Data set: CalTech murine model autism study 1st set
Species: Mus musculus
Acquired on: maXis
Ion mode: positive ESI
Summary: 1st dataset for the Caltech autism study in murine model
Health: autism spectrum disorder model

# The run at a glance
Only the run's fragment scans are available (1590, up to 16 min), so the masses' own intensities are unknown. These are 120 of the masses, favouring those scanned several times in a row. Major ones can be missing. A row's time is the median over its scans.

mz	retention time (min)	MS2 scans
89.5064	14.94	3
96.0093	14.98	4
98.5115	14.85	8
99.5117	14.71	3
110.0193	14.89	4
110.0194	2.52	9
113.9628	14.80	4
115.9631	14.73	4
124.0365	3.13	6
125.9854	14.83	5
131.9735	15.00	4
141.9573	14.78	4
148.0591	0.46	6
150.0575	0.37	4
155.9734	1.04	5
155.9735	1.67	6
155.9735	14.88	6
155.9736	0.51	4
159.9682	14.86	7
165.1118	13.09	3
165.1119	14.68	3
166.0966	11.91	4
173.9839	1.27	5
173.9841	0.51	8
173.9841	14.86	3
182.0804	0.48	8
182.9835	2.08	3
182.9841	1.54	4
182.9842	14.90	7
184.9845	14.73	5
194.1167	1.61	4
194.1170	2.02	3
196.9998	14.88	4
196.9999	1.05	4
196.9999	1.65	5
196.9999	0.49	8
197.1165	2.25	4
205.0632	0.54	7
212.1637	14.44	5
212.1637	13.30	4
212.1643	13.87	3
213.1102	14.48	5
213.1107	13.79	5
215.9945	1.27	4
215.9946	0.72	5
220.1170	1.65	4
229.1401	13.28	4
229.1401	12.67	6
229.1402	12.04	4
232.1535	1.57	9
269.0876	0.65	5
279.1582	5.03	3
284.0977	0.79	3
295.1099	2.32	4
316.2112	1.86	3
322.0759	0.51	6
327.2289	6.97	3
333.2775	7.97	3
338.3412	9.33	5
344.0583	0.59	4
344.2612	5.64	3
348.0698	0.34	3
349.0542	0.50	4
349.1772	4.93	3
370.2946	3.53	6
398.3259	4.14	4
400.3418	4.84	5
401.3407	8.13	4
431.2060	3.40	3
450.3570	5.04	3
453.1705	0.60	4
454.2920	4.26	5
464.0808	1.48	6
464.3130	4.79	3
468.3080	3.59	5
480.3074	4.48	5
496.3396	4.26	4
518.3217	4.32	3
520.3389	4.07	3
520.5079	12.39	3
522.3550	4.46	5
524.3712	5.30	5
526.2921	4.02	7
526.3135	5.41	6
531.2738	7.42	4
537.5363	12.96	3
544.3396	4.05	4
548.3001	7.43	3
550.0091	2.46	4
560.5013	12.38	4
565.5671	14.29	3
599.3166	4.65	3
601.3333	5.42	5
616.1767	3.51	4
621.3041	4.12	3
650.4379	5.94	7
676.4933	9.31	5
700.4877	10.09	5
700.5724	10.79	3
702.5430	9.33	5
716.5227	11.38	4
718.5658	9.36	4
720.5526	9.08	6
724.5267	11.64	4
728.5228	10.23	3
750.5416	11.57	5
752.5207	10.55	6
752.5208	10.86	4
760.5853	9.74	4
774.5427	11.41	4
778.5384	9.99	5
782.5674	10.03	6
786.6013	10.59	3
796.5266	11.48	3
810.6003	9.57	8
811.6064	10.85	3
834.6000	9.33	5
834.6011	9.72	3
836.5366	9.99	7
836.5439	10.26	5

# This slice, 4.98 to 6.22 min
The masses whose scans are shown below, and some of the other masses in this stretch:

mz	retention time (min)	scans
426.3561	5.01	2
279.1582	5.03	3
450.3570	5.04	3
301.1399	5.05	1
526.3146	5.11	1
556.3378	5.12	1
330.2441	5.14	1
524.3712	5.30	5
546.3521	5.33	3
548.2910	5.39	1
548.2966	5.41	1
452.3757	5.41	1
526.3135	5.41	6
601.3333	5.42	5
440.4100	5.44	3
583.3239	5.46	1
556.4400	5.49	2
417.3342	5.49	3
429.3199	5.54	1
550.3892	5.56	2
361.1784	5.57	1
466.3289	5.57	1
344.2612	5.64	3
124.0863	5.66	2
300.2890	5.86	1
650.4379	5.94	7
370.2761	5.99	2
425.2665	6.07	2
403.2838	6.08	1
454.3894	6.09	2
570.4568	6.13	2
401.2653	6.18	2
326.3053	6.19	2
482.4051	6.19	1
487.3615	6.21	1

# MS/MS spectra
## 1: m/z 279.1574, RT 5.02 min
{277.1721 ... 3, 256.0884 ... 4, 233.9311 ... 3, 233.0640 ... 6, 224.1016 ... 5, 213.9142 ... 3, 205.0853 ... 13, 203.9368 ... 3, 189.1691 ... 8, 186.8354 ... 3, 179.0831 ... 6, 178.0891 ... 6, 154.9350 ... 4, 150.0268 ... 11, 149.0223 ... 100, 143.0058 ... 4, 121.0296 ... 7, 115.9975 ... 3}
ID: Assigned product ions: 205.0853 C12H13O3+, 149.0223 C8H5O3+. [M+H]+ of C16H22O4; a weak lead is Dibutyl phthalate, CCCCOC(=O)c1ccccc1C(=O)OCCCC or something close to it. Estimated probability 0.55.
Ranked candidates for C16H22O4 [M+H]+:
Dibutyl phthalate, CCCCOC(=O)c1ccccc1C(=O)OCCCC (23%)
Diisobutyl phthalate, CC(C)COC(=O)c1ccccc1C(=O)OCC(C)C (6%)
Butyl isobutyl phthalate, CCCCOC(=O)c1ccccc1C(=O)OCC(C)C (4%)
something else (67%)

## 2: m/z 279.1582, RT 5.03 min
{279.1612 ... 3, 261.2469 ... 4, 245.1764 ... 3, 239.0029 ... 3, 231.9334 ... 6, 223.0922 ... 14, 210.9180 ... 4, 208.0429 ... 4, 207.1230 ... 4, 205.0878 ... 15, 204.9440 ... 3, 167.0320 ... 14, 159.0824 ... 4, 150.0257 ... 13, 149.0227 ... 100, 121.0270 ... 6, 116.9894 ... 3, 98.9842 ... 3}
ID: [M+H]+ of C16H22O4; a weak lead is Dibutyl phthalate, CCCCOC(=O)c1ccccc1C(=O)OCCCC or something close to it. This scan alone may not settle the call. Estimated probability 0.64.
Ranked candidates for C16H22O4 [M+H]+:
Dibutyl phthalate, CCCCOC(=O)c1ccccc1C(=O)OCCCC (47%)
Butyl isobutyl phthalate, CCCCOC(=O)c1ccccc1C(=O)OCC(C)C (6%)
Diisobutyl phthalate, CC(C)COC(=O)c1ccccc1C(=O)OCC(C)C (3%)
something else (44%)

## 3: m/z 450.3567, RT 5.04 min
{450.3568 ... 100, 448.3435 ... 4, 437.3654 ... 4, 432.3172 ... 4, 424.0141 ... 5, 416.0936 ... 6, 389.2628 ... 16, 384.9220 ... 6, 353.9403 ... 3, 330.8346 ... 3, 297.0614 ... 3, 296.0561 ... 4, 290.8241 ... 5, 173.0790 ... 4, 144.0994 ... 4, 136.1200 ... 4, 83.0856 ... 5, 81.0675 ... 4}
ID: Fragments: 173.0790 C8H13O4+, 83.0856 C6H11+. Ion formula probably C27H48NO4+.

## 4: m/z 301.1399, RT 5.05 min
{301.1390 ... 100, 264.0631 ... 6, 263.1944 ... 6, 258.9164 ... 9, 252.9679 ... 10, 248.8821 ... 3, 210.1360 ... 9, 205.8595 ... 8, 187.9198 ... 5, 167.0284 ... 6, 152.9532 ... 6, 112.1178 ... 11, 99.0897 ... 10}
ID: Comes out with scan 1, and the two masses fit one molecule, C16H22O4, as [M+H]+ there and [M+Na]+ here. That would make the ion C16H22NaO4+.

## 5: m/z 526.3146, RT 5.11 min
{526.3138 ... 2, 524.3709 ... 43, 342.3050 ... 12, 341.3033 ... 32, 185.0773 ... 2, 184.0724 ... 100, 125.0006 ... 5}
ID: Fragment formulas: 341.3033 C21H41O3+, 184.0724 C5H15NO4P+. Probably LPS 18:0, C24H48NO9P, as [M+H]+. Estimated probability 0.76.

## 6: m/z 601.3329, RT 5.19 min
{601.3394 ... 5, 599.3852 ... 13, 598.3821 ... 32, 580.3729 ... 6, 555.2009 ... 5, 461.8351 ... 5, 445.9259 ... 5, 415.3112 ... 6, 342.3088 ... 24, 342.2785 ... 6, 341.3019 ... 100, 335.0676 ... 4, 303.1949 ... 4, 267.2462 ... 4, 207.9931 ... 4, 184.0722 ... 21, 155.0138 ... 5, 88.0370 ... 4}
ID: Assigned product ions: 341.3019 C21H41O3+, 303.1949 C19H27O3+. Probably LPI 18:0, C27H53O12P, as [M+H]+. Estimated probability 0.74.

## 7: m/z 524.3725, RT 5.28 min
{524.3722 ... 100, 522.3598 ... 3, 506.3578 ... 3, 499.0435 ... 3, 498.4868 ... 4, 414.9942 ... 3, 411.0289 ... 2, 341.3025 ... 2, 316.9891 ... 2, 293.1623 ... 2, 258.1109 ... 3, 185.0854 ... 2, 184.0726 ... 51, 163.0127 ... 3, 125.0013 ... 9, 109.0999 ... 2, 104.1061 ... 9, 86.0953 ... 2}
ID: Assigned ions: 184.0726 C5H15NO4P+, 104.1061 C5H14NO+. Lipid: LPC 18:0 (C26H54NO7P, [M+H]+).

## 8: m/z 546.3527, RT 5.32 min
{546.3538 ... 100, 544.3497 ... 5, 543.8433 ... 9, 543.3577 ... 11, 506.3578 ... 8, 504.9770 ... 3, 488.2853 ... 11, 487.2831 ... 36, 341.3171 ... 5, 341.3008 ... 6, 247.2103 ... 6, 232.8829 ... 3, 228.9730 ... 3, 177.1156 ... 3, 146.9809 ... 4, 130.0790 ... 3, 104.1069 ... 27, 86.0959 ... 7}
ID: Appears at about the same time as scan 7, and together they fit one molecule, C26H54NO7P, as [M+H]+ there and [M+Na]+ here. That would make the ion C26H54NNaO7P+.

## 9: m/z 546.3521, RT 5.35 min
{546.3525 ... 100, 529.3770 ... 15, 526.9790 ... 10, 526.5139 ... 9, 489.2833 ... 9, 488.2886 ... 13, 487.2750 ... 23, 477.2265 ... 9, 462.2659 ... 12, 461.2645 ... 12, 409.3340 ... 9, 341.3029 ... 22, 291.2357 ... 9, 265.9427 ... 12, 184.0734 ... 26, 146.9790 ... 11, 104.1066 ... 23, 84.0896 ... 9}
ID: Comes out with scan 7, and together they fit one molecule, C26H54NO7P, as [M+H]+ there and [M+Na]+ here. So this ion is probably C26H54NNaO7P+.

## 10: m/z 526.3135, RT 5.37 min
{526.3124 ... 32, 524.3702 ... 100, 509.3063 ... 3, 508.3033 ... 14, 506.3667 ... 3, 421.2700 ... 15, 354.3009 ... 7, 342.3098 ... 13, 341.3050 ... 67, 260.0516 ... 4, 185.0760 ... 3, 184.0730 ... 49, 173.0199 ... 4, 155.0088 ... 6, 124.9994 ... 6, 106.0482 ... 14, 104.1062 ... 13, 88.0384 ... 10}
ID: Neutral losses: H2O to 508.3033. Fragments: 508.3033 C24H47NO8P+, 421.2700 C21H42O6P+, 341.3050 C21H41O3+, 184.0730 C5H15NO4P+, 104.1062 C5H14NO+, 88.0384 C3H6NO2+. Composition C24H49NO9P+; not identified further. Estimated probability 1.00. Class: Glycerophospholipids.

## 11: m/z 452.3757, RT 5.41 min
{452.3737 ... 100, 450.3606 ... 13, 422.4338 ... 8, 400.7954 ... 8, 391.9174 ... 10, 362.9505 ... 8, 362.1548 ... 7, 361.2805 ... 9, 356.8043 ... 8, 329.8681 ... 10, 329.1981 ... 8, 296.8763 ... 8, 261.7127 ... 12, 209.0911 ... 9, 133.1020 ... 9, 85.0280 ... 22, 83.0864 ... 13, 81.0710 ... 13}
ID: Ion formula probably C27H50NO4+. This scan alone may not settle the call.

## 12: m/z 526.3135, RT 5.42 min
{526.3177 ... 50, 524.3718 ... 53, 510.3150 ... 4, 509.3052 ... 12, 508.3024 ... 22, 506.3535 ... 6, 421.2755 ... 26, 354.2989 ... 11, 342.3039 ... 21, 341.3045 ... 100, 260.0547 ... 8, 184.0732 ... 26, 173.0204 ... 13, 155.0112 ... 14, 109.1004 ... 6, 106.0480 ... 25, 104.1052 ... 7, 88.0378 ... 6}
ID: Neutral losses: H2O to 508.3024. Low-mass fragments fit 109.1004 C8H13+.

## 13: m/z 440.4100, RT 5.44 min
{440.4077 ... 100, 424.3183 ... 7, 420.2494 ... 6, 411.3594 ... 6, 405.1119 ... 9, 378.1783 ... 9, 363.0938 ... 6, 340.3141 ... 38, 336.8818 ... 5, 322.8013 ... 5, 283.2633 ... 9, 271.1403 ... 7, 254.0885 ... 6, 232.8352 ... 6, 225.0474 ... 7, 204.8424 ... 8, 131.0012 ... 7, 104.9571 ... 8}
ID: Ion formula probably C27H54NO3+. This scan alone may not settle the call.

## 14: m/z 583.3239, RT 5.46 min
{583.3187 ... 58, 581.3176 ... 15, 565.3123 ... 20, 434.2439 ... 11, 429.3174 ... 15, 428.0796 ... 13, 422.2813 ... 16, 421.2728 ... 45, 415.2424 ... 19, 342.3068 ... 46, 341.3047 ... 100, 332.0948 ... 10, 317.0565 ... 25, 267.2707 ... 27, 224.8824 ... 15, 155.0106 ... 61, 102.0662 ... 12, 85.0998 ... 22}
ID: Neutral losses: H2O to 565.3123. Low-mass fragments fit 85.0998 C6H13+.

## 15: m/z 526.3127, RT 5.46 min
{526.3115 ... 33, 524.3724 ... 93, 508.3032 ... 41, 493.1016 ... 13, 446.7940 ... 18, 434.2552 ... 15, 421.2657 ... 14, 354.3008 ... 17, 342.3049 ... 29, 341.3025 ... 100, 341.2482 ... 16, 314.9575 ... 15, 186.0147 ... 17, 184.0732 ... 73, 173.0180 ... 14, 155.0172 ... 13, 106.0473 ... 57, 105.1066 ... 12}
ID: Assigned ions: 508.3032 C24H47NO8P+, 354.3008 C21H40NO3+, 341.3025 C21H41O3+, 184.0732 C5H15NO4P+. Tentatively the lipid LPS 18:0 (C24H48NO9P, [M+H]+).

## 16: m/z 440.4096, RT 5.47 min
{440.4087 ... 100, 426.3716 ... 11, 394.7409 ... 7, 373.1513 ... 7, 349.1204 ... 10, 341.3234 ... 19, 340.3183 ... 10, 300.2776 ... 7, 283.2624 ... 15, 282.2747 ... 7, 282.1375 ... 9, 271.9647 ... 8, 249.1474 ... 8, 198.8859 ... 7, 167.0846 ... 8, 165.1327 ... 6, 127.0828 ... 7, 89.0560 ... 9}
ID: Assigned product ions: 340.3183 C21H42NO2+, 283.2624 C18H35O2+. Ion formula probably C27H54NO3+.

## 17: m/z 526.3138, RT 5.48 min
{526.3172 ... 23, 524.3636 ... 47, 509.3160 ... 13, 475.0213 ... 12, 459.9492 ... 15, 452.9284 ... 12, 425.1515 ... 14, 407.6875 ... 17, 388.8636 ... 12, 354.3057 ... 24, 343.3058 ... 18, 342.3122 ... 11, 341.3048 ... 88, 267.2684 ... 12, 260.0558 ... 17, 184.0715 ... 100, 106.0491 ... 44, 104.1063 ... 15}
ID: Assigned ions: 341.3048 C21H41O3+, 184.0715 C5H15NO4P+, 106.0491 C3H8NO3+. Tentatively the lipid LPS 18:0 (C24H48NO9P, [M+H]+). Estimated probability 0.56.

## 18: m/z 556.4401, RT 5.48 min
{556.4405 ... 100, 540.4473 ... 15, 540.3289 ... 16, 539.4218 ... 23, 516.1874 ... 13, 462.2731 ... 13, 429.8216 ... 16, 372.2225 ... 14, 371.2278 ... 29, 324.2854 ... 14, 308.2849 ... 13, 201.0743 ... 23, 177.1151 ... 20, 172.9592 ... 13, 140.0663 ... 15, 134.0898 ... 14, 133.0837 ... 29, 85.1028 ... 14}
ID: Assigned product ions: 372.2225 C15H34NO9+, 371.2278 C16H35O9+, 201.0743 C9H13O5+. Ion formula probably C28H62NO9+.

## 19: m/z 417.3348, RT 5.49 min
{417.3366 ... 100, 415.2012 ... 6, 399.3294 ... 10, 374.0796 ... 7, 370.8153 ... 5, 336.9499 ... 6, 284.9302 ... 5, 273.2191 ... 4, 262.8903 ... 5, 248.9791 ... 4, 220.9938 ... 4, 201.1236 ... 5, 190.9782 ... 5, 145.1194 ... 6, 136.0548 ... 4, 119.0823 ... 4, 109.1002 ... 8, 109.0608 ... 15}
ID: Assigned ions: 273.2191 C19H29O+, 109.1002 C8H13+. Ion formula probably C27H45O3+.

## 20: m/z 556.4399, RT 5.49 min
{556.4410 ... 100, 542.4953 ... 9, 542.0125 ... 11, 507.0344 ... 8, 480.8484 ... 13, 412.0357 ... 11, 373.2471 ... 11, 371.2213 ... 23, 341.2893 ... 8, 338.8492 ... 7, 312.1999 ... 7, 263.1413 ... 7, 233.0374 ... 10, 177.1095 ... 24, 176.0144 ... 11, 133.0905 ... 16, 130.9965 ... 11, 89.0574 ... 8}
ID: Ion formula probably C28H62NO9+.

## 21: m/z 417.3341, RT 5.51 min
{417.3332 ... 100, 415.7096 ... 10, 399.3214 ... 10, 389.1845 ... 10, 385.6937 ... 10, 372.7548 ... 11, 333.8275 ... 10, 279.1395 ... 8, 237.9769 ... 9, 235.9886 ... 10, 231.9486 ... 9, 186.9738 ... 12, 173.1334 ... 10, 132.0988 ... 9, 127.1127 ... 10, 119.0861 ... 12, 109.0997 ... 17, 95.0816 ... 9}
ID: Neutral losses: H2O to 399.3214. Assigned ions: 399.3214 C27H43O2+, 109.0997 C8H13+. Ion formula probably C27H45O3+.

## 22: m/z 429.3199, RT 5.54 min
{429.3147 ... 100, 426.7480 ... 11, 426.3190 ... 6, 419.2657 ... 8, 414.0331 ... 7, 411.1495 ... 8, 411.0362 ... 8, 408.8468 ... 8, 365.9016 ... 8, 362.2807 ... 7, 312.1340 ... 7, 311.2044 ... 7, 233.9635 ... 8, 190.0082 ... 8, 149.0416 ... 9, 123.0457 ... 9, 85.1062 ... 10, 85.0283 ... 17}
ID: Low-mass fragments fit 85.0283 C4H5O2+.

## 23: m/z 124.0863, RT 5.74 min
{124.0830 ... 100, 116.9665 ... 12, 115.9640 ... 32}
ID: Ion formula probably C6H10N3+. This scan alone may not settle the call.

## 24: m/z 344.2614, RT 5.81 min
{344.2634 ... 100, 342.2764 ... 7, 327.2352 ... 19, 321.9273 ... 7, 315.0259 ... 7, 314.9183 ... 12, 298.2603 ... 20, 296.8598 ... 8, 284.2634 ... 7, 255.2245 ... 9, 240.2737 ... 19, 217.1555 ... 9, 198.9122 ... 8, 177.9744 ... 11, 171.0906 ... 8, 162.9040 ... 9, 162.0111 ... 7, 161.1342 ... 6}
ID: Neutral losses: NH3 to 327.2352.

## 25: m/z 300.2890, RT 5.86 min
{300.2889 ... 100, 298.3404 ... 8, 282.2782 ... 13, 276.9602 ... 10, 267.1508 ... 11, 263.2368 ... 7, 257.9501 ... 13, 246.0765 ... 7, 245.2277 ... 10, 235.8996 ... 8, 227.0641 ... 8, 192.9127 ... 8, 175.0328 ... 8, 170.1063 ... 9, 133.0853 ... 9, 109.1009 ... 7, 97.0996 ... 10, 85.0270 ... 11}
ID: Neutral losses: H2O to 282.2782. Peaks explained: 282.2782 C18H36NO+, 109.1009 C8H13+, 85.0270 C4H5O2+. Likely formula C18H37NO2 ([M+H]+, ion C18H38NO2+).

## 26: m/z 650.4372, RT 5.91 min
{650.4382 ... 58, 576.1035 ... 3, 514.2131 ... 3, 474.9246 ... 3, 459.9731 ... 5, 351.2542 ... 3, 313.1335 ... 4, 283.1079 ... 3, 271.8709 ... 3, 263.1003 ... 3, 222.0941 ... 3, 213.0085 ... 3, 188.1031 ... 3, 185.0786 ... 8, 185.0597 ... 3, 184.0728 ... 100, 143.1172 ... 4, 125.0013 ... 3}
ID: Probably PC 25:1;O, C33H64NO9P, as [M+H]+. Estimated probability 0.74.

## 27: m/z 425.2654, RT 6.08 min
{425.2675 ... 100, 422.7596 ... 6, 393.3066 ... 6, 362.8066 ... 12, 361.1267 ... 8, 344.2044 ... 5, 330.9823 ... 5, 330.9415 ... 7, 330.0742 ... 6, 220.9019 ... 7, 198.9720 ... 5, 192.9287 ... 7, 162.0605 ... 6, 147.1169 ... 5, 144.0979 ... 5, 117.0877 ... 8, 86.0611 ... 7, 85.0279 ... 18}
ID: Low-mass fragments fit 147.1169 C11H15+, 85.0279 C4H5O2+.

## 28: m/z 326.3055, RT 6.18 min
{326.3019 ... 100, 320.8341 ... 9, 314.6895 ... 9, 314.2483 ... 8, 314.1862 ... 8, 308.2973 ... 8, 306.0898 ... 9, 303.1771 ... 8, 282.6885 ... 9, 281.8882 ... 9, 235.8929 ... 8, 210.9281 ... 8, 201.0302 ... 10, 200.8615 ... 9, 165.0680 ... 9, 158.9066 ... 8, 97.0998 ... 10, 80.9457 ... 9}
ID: Composition C20H40NO2+; not identified further.

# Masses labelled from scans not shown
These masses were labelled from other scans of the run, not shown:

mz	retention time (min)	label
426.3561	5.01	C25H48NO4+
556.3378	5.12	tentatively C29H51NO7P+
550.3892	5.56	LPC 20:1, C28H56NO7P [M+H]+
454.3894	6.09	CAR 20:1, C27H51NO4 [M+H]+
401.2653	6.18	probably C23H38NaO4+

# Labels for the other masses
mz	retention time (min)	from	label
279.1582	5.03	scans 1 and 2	tentatively Dibutyl phthalate or an isomer, C16H22O4 [M+H]+, usually a lab contaminant
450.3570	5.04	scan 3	tentatively C27H48NO4+
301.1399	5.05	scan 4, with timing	probably [M+Na]+ of the molecule that gives 279.1582 (tentatively Dibutyl phthalate or an isomer), usually a lab contaminant
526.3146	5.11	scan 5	likely LPS 18:0, C24H48NO9P [M+H]+
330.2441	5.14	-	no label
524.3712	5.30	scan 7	LPC 18:0, C26H54NO7P [M+H]+
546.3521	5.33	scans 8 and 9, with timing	probably [M+Na]+ of the molecule that gives 524.3712 (LPC 18:0)
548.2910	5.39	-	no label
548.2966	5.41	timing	probably [M+Na]+ of the molecule that gives 526.3135 (tentatively LPS 18:0)
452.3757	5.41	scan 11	tentatively C27H50NO4+
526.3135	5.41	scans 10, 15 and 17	tentatively LPS 18:0, C24H48NO9P [M+H]+
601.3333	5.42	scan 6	likely LPI 18:0, C27H53O12P [M+H]+
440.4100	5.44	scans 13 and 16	tentatively C27H54NO3+
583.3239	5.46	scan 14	no label
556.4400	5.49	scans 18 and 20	tentatively C28H62NO9+
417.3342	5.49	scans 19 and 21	tentatively C27H45O3+
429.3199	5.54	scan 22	no label
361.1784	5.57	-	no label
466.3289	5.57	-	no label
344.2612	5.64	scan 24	no label
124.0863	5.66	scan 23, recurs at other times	tentatively C6H10N3+ (perhaps background, or a peak's tail)
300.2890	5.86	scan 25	probably C18H37NO2 [M+H]+
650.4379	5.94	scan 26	likely PC 25:1;O, C33H64NO9P [M+H]+
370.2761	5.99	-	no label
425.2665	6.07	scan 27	no label
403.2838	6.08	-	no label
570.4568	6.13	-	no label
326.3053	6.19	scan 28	probably C20H40NO2+
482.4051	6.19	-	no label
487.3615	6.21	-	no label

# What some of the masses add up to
- At 5.03 min, 2 masses probably come from one molecule, tentatively Dibutyl phthalate or an isomer (C16H22O4), usually a lab contaminant: 279.1582 [M+H]+ and 301.1399 [M+Na]+.
- At 5.30 min, 2 masses probably come from one molecule, LPC 18:0 (C26H54NO7P): 524.3712 [M+H]+ and 546.3521 [M+Na]+.
- At 5.41 min, 2 masses probably come from one molecule, tentatively LPS 18:0 (C24H48NO9P): 526.3135 [M+H]+ and 548.2966 [M+Na]+.